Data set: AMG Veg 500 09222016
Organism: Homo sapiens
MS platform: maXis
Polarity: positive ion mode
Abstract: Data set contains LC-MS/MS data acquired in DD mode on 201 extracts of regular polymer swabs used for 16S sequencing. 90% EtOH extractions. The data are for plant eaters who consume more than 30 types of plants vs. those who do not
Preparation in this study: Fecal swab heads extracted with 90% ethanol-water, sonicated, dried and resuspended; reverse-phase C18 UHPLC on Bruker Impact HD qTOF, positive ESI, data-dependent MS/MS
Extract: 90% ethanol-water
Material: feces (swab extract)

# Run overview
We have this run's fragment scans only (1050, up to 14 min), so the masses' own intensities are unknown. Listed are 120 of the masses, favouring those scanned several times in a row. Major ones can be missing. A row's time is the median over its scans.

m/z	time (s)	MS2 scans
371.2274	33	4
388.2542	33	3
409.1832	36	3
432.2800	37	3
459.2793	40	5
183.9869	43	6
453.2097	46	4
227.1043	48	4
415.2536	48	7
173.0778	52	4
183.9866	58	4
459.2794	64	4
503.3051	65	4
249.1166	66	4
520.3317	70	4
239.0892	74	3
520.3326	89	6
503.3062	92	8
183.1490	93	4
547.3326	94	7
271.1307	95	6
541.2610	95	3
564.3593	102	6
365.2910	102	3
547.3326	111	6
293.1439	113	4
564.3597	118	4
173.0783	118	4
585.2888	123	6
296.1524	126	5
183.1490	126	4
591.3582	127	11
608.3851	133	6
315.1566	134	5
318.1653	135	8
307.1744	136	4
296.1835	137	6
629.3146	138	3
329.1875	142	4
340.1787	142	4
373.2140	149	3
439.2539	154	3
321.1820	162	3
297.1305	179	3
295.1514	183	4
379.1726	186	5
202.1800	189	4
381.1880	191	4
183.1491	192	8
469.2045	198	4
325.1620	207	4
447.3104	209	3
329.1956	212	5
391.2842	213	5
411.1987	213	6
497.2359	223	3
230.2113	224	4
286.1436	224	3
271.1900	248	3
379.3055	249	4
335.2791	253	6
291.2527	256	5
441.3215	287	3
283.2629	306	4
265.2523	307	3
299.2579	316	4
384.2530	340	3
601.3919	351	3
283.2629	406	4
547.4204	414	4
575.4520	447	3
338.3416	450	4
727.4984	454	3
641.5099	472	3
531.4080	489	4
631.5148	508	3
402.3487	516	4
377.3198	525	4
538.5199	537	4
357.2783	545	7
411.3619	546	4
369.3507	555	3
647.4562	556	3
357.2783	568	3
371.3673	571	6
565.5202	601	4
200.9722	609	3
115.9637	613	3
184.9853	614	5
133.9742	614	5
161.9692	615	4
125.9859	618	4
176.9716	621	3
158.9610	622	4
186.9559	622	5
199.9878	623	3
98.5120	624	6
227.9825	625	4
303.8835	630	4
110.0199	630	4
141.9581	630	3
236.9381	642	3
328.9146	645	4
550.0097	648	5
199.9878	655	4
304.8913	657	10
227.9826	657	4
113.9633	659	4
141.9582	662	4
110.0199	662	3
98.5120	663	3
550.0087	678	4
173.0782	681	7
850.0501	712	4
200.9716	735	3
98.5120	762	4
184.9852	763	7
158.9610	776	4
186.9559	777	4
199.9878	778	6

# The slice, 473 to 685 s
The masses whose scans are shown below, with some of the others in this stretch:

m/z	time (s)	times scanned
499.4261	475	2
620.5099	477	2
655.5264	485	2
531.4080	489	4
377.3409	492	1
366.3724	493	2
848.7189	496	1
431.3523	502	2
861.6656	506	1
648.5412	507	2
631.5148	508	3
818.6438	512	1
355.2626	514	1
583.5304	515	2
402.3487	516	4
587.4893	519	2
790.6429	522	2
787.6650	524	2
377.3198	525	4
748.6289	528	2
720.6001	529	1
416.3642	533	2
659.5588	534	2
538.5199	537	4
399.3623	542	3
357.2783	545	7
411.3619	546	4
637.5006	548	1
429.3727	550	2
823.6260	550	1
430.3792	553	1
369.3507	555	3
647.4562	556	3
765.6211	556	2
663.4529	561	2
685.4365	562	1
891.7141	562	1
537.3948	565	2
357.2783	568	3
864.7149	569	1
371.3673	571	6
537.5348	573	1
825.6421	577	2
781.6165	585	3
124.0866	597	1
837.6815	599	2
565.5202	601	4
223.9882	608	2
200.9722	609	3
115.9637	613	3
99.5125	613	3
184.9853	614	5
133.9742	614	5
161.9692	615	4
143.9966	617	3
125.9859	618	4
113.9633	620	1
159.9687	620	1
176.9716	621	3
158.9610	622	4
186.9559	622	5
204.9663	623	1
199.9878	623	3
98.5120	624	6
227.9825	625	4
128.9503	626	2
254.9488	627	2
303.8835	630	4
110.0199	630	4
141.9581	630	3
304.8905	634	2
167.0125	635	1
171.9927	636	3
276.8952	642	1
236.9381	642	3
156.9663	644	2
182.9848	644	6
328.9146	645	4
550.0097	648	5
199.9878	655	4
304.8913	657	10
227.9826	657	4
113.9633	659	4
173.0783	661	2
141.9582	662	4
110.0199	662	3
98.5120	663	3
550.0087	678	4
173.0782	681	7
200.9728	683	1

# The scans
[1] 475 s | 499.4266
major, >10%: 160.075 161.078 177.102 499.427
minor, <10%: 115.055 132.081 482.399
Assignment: [M+H]+, C32H54N2O2, C(CNC(=O)CCCCCCCCCCCCCCCCCCCCC)c1c[nH]c2ccc(O)cc12, N-behenoyl-5-hydroxytryptamide [level 2] Chain, branch and double-bond positions are not determined. Belongs to Organoheterocyclic compounds > Indoles and derivatives.
Fragment ions:
m/z 499.427 C32H55N2O2+ (precursor)
m/z 482.399 C32H52NO2+ loss of NH3
m/z 177.102 C10H13N2O+
m/z 160.075 C10H10NO+
m/z 132.081 C9H10N+
m/z 115.055 C9H7+

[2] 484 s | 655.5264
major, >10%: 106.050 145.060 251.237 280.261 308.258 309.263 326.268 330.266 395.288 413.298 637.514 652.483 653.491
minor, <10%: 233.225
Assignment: Likely formula C37H70N2O7 ([M+H]+, ion C37H71N2O7+). Likely class: Carboxylic acids and derivatives.
Fragment ions:
m/z 637.514 C37H69N2O6+ loss of H2O
m/z 413.298 C22H41N2O5+
m/z 395.288 C22H39N2O4+
m/z 330.266 C21H34N2O+•
m/z 326.268 C19H36NO3+
m/z 308.258 C19H34NO2+
m/z 251.237 C17H31O+
m/z 233.225 C17H29+
m/z 145.060 C5H9N2O3+
m/z 106.050 C3H8NO3+
Candidates for C37H70N2O7 [M+H]+, with the chance of each:
CC(C)CCCCCCCCCCCC(=O)OC(CCCCCCCCCCCC(C)C)CC(=O)NCC(=O)NC(CO)C(=O)O, p=45%
NAGlySer 15:0/17:0, CCCCCCCCCCCCCCC(=O)OC(CCCCCCCC)CCCCCCCC(=O)NCC(=O)NC(CO)C(=O)O, p=7%
other, p=48%

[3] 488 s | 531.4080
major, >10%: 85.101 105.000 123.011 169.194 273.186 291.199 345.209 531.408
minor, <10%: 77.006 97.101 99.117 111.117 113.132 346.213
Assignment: Likely formula C30H58O5S ([M+H]+, ion C30H59O5S+). Likely class: Carboxylic acids and derivatives.
Fragment ions:
m/z 531.408 C30H59O5S+ (precursor)
m/z 345.209 C18H33O4S+ loss of C12H26O
m/z 291.199 C15H31O3S+
m/z 169.194 C12H25+
m/z 123.011 C3H7O3S+
m/z 113.132 C8H17+
m/z 111.117 C8H15+
m/z 105.000 C3H5O2S+
m/z 99.117 C7H15+
m/z 97.101 C7H13+
m/z 85.101 C6H13+
m/z 77.006 C2H5OS+
Candidates for C30H58O5S [M+H]+, with the chance of each:
Didodecyl 3,3'-sulphinylbispropionate, CCCCCCCCCCCCOC(=O)CC[S+]([O-])CCC(=O)OCCCCCCCCCCCC, p=44%
CCCCCCCCCCCCOC(=O)CCSCCC(=O)OCCCCCCC(O)CCCCC, p=4%
CCCCCCCCCCCCOC(=O)CCSCC(O)C(=O)OCCCCCCCCCCCC, p=3%
CCCCCCCCCCCCOC(=O)CCSCCC(=O)OCCCCCCCCCCCCO (in silico), p=3%
other, p=46%

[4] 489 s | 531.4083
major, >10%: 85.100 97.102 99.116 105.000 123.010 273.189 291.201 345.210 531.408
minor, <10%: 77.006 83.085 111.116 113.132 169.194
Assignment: C30H58O5S, [M+H]+, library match (level 2). SMILES O=C(CCSCCC(=O)OCCCCCCC(O)CCCCC)OCCCCCCCCCCCC Branching and double-bond position are not determined by this spectrum. Class: Carboxylic acids and derivatives.
Fragment ions:
m/z 531.408 C30H59O5S+ (precursor)
m/z 169.194 C12H25+
m/z 123.010 C3H7O3S+
m/z 113.132 C8H17+
m/z 111.116 C8H15+
m/z 105.000 C3H5O2S+
m/z 99.116 C7H15+
m/z 97.102 C7H13+
m/z 85.100 C6H13+
m/z 83.085 C6H11+
m/z 77.006 C2H5OS+

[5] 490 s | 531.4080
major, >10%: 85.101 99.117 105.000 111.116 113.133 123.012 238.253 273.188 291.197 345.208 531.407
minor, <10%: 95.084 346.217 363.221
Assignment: Likely formula C30H58O5S ([M+H]+, ion C30H59O5S+). Likely class: Carboxylic acids and derivatives.
Fragment ions:
m/z 531.407 C30H59O5S+ (precursor)
m/z 345.208 C18H33O4S+ loss of C12H26O
m/z 291.197 C15H31O3S+
m/z 273.188 C15H29O2S+
m/z 123.012 C3H7O3S+
m/z 111.116 C8H15+
m/z 105.000 C3H5O2S+
m/z 99.117 C7H15+
m/z 85.101 C6H13+
Candidates for C30H58O5S [M+H]+, with the chance of each:
Didodecyl 3,3'-sulphinylbispropionate, CCCCCCCCCCCCOC(=O)CC[S+]([O-])CCC(=O)OCCCCCCCCCCCC, p=21%
CCCCCCCCCCCCOC(=O)CCSCCC(=O)OCCCCCCC(O)CCCCC, p=12%
other, p=67%

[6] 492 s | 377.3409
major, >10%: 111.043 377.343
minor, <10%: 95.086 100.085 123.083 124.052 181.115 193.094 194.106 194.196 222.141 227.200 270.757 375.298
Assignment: Low-mass fragments fit 111.043 C6H7O2+. Formula candidates: C25H45O2+ 0.35.

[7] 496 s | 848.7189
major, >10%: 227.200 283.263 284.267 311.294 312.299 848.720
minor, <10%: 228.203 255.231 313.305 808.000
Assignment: Tentatively CCCCCCCCCCCCCCCCCC(=O)OCCOCCOCCOCCOCCOCCOCCOC(=O)CCCCCCCCCCCCCCC or a related isomer (C48H94O10, [M+NH4]+). Likely class: Glycerolipids.
Fragment ions:
m/z 848.720 C48H98NO10+ (precursor)
m/z 311.294 C20H39O2+
m/z 283.263 C18H35O2+
m/z 255.231 C16H31O2+
m/z 227.200 C14H27O2+
Candidates for C48H94O10 [M+NH4]+, with the chance of each:
CCCCCCCCCCCCCCCCCC(=O)OCCOCCOCCOCCOCCOCCOCCOC(=O)CCCCCCCCCCCCCCC, p=43%
other, p=57%

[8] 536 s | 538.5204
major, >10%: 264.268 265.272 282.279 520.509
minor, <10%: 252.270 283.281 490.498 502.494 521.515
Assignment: Cer 18:1;O2/16:0, C34H67NO3, [M+H]+; ceramide by its class-specific fragments.
Fragment ions:
m/z 520.509 C34H66NO2+ loss of H2O
m/z 490.498 C33H64NO+ loss of CH4O2
m/z 282.279 C18H36NO+
m/z 264.268 C18H34N+

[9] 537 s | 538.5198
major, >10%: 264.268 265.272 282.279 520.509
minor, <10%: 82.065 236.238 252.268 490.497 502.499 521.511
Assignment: ceramide; Cer 18:1;O2/16:0; C34H67NO3; [M+H]+. Double-bond positions are not determined.
Fragment ions:
m/z 520.509 C34H66NO2+ loss of H2O
m/z 502.499 C34H64NO+ loss of 2 H2O
m/z 282.279 C18H36NO+
m/z 264.268 C18H34N+
m/z 252.268 C17H34N+

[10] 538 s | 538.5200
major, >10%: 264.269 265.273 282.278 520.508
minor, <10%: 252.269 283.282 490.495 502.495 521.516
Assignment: Lipid: Cer 18:1;O2/16:0 (C34H67NO3, [M+H]+).
Fragment ions:
m/z 520.508 C34H66NO2+ loss of H2O
m/z 502.495 C34H64NO+ loss of 2 H2O
m/z 282.278 C18H36NO+
m/z 264.269 C18H34N+
m/z 252.269 C17H34N+

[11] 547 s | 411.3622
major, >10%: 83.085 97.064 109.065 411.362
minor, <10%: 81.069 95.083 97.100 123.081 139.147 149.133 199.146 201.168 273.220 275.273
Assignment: Likely formula C29H46O ([M+H]+, ion C29H47O+). Likely class: Steroids and steroid derivatives.
Fragment ions:
m/z 411.362 C29H47O+ (precursor)
m/z 275.273 C20H35+ loss of C9H12O
m/z 273.220 C19H29O+ loss of C10H18
m/z 149.133 C11H17+
m/z 139.147 C10H19+
m/z 109.065 C7H9O+
m/z 97.064 C6H9O+
m/z 83.085 C6H11+
m/z 81.069 C6H9+
Candidates for C29H46O [M+H]+, with the chance of each:
Stigmasta-4,22-dien-3-one, CCC(C=CC(C)C1CCC2C3CCC4=CC(=O)CCC4(C)C3CCC12C)C(C)C, p=49%
C=C(C)C(C)(C)CCC(C)C1CCC2C3CCC4=CC(=O)CCC4(C)C3CCC12C, p=4%
CCC(=CCC(C)C)C(C)C1CCC2C3CCC4=CC(=O)CCC4(C)C3CCC12C, p=4%
other, p=43%

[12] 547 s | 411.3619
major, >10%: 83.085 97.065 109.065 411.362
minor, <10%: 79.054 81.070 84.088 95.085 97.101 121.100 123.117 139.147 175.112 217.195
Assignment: The ion is C29H47O+. Likely class: Steroids and steroid derivatives.
Fragment ions:
m/z 411.362 C29H47O+ (precursor)
m/z 217.195 C16H25+ loss of C13H22O
m/z 175.112 C12H15O+
m/z 139.147 C10H19+
m/z 123.117 C9H15+
m/z 109.065 C7H9O+
m/z 97.101 C7H13+
m/z 97.065 C6H9O+
m/z 95.085 C7H11+
m/z 83.085 C6H11+
m/z 81.070 C6H9+
m/z 79.054 C6H7+

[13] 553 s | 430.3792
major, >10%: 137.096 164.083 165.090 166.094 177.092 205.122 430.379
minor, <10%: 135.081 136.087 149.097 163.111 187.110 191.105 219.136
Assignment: Low-mass fragments fit 163.111 C11H15O+, 137.096 C9H13O+, 136.087 C7H10N3+.

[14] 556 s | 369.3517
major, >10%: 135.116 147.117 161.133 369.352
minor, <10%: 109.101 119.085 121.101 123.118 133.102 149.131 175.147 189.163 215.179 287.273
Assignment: The ion is C27H45+. Likely class: Steroids and steroid derivatives.
Fragment ions:
m/z 369.352 C27H45+ (precursor)
m/z 287.273 C21H35+ loss of C6H10
m/z 215.179 C16H23+ loss of C11H22
m/z 189.163 C14H21+ loss of C13H24
m/z 175.147 C13H19+ loss of C14H26
m/z 161.133 C12H17+
m/z 149.131 C11H17+
m/z 147.117 C11H15+
m/z 135.116 C10H15+
m/z 133.102 C10H13+
m/z 121.101 C9H13+
m/z 119.085 C9H11+
m/z 109.101 C8H13+

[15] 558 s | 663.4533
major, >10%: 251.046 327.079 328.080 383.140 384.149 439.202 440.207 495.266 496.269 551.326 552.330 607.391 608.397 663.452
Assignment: Putatively Tris(2,4-di-tert-butylphenyl)phosphate (C42H63O4P, [M+H]+): CC(C)(C)c1ccc(OP(=O)(Oc2ccc(C(C)(C)C)cc2C(C)(C)C)Oc2ccc(C(C)(C)C)cc2C(C)(C)C)c(C(C)(C)C)c1. Belongs to Organic acids and derivatives > Organic phosphoric acids and derivatives.
Fragment ions:
m/z 663.452 C42H64O4P+ (precursor)
m/z 607.391 C38H56O4P+ loss of C4H8
m/z 551.326 C34H48O4P+ loss of C8H16
m/z 495.266 C30H40O4P+ loss of C12H24
m/z 439.202 C26H32O4P+
m/z 384.149 C22H25O4P+•
m/z 383.140 C22H24O4P+

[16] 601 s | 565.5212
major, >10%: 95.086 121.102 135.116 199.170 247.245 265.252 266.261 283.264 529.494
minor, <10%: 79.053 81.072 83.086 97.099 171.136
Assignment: The ion is C36H69O4+. Likely class: Fatty Acyls.
Fragment ions:
m/z 529.494 C36H65O2+ loss of 2 H2O
m/z 283.264 C18H35O2+
m/z 265.252 C18H33O+
m/z 199.170 C12H23O2+
m/z 135.116 C10H15+
m/z 95.086 C7H11+
m/z 83.086 C6H11+
m/z 79.053 C6H7+

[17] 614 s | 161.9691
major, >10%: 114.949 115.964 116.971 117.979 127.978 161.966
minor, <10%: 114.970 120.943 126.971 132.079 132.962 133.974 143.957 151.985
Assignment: Likely inorganic or metal-containing ion.

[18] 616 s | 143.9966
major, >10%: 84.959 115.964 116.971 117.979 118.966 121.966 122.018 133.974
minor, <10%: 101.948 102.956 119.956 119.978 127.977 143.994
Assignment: Likely inorganic or metal-containing ion.

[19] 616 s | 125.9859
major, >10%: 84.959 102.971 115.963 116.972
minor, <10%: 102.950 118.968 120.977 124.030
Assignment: Likely inorganic or metal-containing ion.

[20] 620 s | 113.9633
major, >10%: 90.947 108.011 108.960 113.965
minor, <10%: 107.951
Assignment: Reads as iron adduct ion (FeC2H4NO+).

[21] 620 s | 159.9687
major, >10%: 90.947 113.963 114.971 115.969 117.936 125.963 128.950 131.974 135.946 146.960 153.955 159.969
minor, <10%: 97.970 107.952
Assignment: Likely inorganic or metal-containing ion.

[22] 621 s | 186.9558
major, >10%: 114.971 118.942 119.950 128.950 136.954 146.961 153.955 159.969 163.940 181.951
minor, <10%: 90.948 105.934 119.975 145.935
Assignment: Likely inorganic or metal-containing ion.

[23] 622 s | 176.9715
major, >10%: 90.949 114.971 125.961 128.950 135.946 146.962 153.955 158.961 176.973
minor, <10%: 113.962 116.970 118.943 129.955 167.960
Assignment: Likely inorganic or metal-containing ion.

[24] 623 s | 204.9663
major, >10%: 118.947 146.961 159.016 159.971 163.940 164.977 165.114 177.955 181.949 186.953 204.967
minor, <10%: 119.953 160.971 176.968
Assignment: Likely inorganic or metal-containing ion.

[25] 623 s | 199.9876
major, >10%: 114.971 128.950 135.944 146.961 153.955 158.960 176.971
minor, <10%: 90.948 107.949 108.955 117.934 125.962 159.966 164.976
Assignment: Likely inorganic or metal-containing ion.

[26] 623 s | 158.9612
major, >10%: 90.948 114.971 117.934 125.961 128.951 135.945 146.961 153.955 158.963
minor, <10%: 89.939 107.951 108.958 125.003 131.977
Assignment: Likely inorganic or metal-containing ion.

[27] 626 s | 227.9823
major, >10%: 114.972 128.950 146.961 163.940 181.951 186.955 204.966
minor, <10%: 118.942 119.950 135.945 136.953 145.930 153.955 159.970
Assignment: Likely inorganic or metal-containing ion.

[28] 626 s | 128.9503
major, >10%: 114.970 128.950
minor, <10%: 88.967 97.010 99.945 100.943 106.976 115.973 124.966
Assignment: Reads as iron adduct ion (FeC2H3NO2+).

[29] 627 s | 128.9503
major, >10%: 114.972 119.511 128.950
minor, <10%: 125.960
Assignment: Tentative composition C2H3Cl2O2+. A better scan would help confirm this. Much of the strong signal is not assigned to this ion.

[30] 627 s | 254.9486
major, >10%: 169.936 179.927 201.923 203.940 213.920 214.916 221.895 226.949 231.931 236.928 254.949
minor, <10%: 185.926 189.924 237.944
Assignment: Likely inorganic or metal-containing ion.

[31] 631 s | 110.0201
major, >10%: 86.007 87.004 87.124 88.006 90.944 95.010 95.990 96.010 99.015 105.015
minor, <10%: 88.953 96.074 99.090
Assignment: Likely inorganic or metal-containing ion. A better scan would help confirm this.

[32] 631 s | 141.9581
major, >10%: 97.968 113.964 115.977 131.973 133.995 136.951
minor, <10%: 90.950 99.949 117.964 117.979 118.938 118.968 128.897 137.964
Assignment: Likely inorganic or metal-containing ion.

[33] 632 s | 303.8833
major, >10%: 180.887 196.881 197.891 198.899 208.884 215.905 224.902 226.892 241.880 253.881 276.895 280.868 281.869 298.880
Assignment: Likely inorganic or metal-containing ion.

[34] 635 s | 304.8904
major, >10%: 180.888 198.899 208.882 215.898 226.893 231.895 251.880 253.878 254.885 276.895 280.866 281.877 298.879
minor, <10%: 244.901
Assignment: Likely inorganic or metal-containing ion.

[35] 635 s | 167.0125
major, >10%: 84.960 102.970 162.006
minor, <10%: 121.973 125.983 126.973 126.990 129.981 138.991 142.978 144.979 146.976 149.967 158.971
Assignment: Likely inorganic or metal-containing ion.

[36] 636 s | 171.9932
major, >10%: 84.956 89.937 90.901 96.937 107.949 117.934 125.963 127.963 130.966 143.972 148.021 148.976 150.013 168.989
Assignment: Likely inorganic or metal-containing ion.

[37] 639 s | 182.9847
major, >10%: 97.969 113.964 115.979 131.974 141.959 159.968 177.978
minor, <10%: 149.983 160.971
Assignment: Likely inorganic or metal-containing ion.

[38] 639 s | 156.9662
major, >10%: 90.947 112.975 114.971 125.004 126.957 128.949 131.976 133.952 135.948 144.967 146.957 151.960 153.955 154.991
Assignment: Likely inorganic or metal-containing ion.

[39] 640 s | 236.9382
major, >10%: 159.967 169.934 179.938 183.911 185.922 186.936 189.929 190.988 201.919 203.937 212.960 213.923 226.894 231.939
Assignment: Likely inorganic or metal-containing ion.

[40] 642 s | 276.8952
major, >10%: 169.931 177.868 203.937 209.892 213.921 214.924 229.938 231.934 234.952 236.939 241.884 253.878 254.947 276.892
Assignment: Likely inorganic or metal-containing ion.

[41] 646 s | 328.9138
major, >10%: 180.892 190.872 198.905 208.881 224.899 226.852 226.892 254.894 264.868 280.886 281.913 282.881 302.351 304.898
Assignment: Likely inorganic or metal-containing ion.

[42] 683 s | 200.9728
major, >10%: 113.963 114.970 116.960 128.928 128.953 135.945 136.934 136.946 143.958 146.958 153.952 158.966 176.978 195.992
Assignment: Likely inorganic or metal-containing ion.

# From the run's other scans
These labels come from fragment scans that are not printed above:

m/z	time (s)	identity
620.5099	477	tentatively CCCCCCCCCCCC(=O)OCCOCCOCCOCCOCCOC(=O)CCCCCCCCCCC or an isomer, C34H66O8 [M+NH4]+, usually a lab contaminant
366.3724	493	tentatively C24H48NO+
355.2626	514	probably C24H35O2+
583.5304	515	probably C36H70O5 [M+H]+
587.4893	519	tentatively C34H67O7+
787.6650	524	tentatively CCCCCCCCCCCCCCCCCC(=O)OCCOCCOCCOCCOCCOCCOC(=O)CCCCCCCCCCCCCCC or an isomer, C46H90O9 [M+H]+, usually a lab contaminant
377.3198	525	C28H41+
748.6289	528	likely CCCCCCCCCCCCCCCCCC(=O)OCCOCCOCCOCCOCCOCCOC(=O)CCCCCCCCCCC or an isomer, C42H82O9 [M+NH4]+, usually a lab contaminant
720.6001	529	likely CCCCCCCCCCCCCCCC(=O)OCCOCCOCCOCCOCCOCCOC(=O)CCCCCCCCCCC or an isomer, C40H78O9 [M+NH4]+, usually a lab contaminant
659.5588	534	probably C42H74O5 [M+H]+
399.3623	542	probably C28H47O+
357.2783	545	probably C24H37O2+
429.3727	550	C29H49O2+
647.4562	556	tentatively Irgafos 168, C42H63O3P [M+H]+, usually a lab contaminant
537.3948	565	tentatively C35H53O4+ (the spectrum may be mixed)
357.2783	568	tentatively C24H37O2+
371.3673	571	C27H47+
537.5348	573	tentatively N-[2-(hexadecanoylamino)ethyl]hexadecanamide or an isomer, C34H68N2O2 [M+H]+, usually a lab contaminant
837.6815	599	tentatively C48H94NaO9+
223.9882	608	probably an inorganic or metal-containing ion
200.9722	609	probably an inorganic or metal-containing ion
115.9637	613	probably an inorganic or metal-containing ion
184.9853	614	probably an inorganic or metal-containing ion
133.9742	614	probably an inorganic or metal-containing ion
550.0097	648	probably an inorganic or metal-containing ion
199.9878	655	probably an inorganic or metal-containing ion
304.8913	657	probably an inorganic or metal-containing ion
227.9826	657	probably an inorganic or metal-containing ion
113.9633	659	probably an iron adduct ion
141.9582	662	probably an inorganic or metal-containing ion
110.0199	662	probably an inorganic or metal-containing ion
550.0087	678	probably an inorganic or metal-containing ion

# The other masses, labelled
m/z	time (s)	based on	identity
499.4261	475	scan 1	putatively N-behenoyl-5-hydroxytryptamide or an isomer, C32H54N2O2 [M+H]+
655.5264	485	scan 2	probably C37H70N2O7 [M+H]+
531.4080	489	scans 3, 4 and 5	putatively CCCCCCCCCCCCOC(=O)CCSCCC(=O)OCCCCCCC(O)CCCCC or an isomer, C30H58O5S [M+H]+, usually a lab contaminant
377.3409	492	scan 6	unknown
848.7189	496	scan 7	tentatively CCCCCCCCCCCCCCCCCC(=O)OCCOCCOCCOCCOCCOCCOCCOC(=O)CCCCCCCCCCCCCCC or an isomer, C48H94O10 [M+NH4]+, usually a lab contaminant
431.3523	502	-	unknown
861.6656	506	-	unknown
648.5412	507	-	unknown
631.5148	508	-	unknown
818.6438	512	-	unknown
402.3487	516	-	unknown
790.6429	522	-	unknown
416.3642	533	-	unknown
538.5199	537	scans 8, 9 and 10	Cer 18:1;O2/16:0, C34H67NO3 [M+H]+
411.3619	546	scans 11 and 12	probably C29H46O [M+H]+
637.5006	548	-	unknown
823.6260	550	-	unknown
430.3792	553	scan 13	unknown
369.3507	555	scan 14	C27H45+
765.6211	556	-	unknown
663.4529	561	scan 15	putatively Tris(2,4-di-tert-butylphenyl)phosphate, C42H63O4P [M+H]+, usually a lab contaminant
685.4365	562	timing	probably [M+Na]+ of the molecule that gives 663.4529 (putatively Tris(2,4-di-tert-butylphenyl)phosphate), usually a lab contaminant
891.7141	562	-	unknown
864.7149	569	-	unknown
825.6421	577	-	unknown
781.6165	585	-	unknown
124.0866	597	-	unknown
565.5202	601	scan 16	C36H69O4+
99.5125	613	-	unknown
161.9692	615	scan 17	probably an inorganic or metal-containing ion
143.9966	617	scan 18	probably an inorganic or metal-containing ion
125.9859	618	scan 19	probably an inorganic or metal-containing ion
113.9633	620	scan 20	probably an iron adduct ion
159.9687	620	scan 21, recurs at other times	probably an inorganic or metal-containing ion (perhaps background, or a peak's tail)
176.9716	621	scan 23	probably an inorganic or metal-containing ion
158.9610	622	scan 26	probably an inorganic or metal-containing ion
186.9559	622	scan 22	probably an inorganic or metal-containing ion
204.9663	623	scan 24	probably an inorganic or metal-containing ion
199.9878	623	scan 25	probably an inorganic or metal-containing ion
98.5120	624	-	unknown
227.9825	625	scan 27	probably an inorganic or metal-containing ion
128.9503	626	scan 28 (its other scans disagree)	probably an iron adduct ion
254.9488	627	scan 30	probably an inorganic or metal-containing ion
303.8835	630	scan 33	probably an inorganic or metal-containing ion
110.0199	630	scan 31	probably an inorganic or metal-containing ion
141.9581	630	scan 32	probably an inorganic or metal-containing ion
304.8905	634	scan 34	probably an inorganic or metal-containing ion
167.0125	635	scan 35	probably an inorganic or metal-containing ion
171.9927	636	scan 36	probably an inorganic or metal-containing ion
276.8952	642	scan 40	probably an inorganic or metal-containing ion
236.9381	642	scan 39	probably an inorganic or metal-containing ion
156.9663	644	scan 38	probably an inorganic or metal-containing ion
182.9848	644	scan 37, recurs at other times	probably an inorganic or metal-containing ion (perhaps background, or a peak's tail)
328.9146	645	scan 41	probably an inorganic or metal-containing ion
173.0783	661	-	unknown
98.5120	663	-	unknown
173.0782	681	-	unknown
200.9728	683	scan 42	probably an inorganic or metal-containing ion

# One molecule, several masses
- At 561 s, 2 masses probably come from one molecule, putatively Tris(2,4-di-tert-butylphenyl)phosphate (C42H63O4P), usually a lab contaminant: 663.4529 [M+H]+ and 685.4365 [M+Na]+.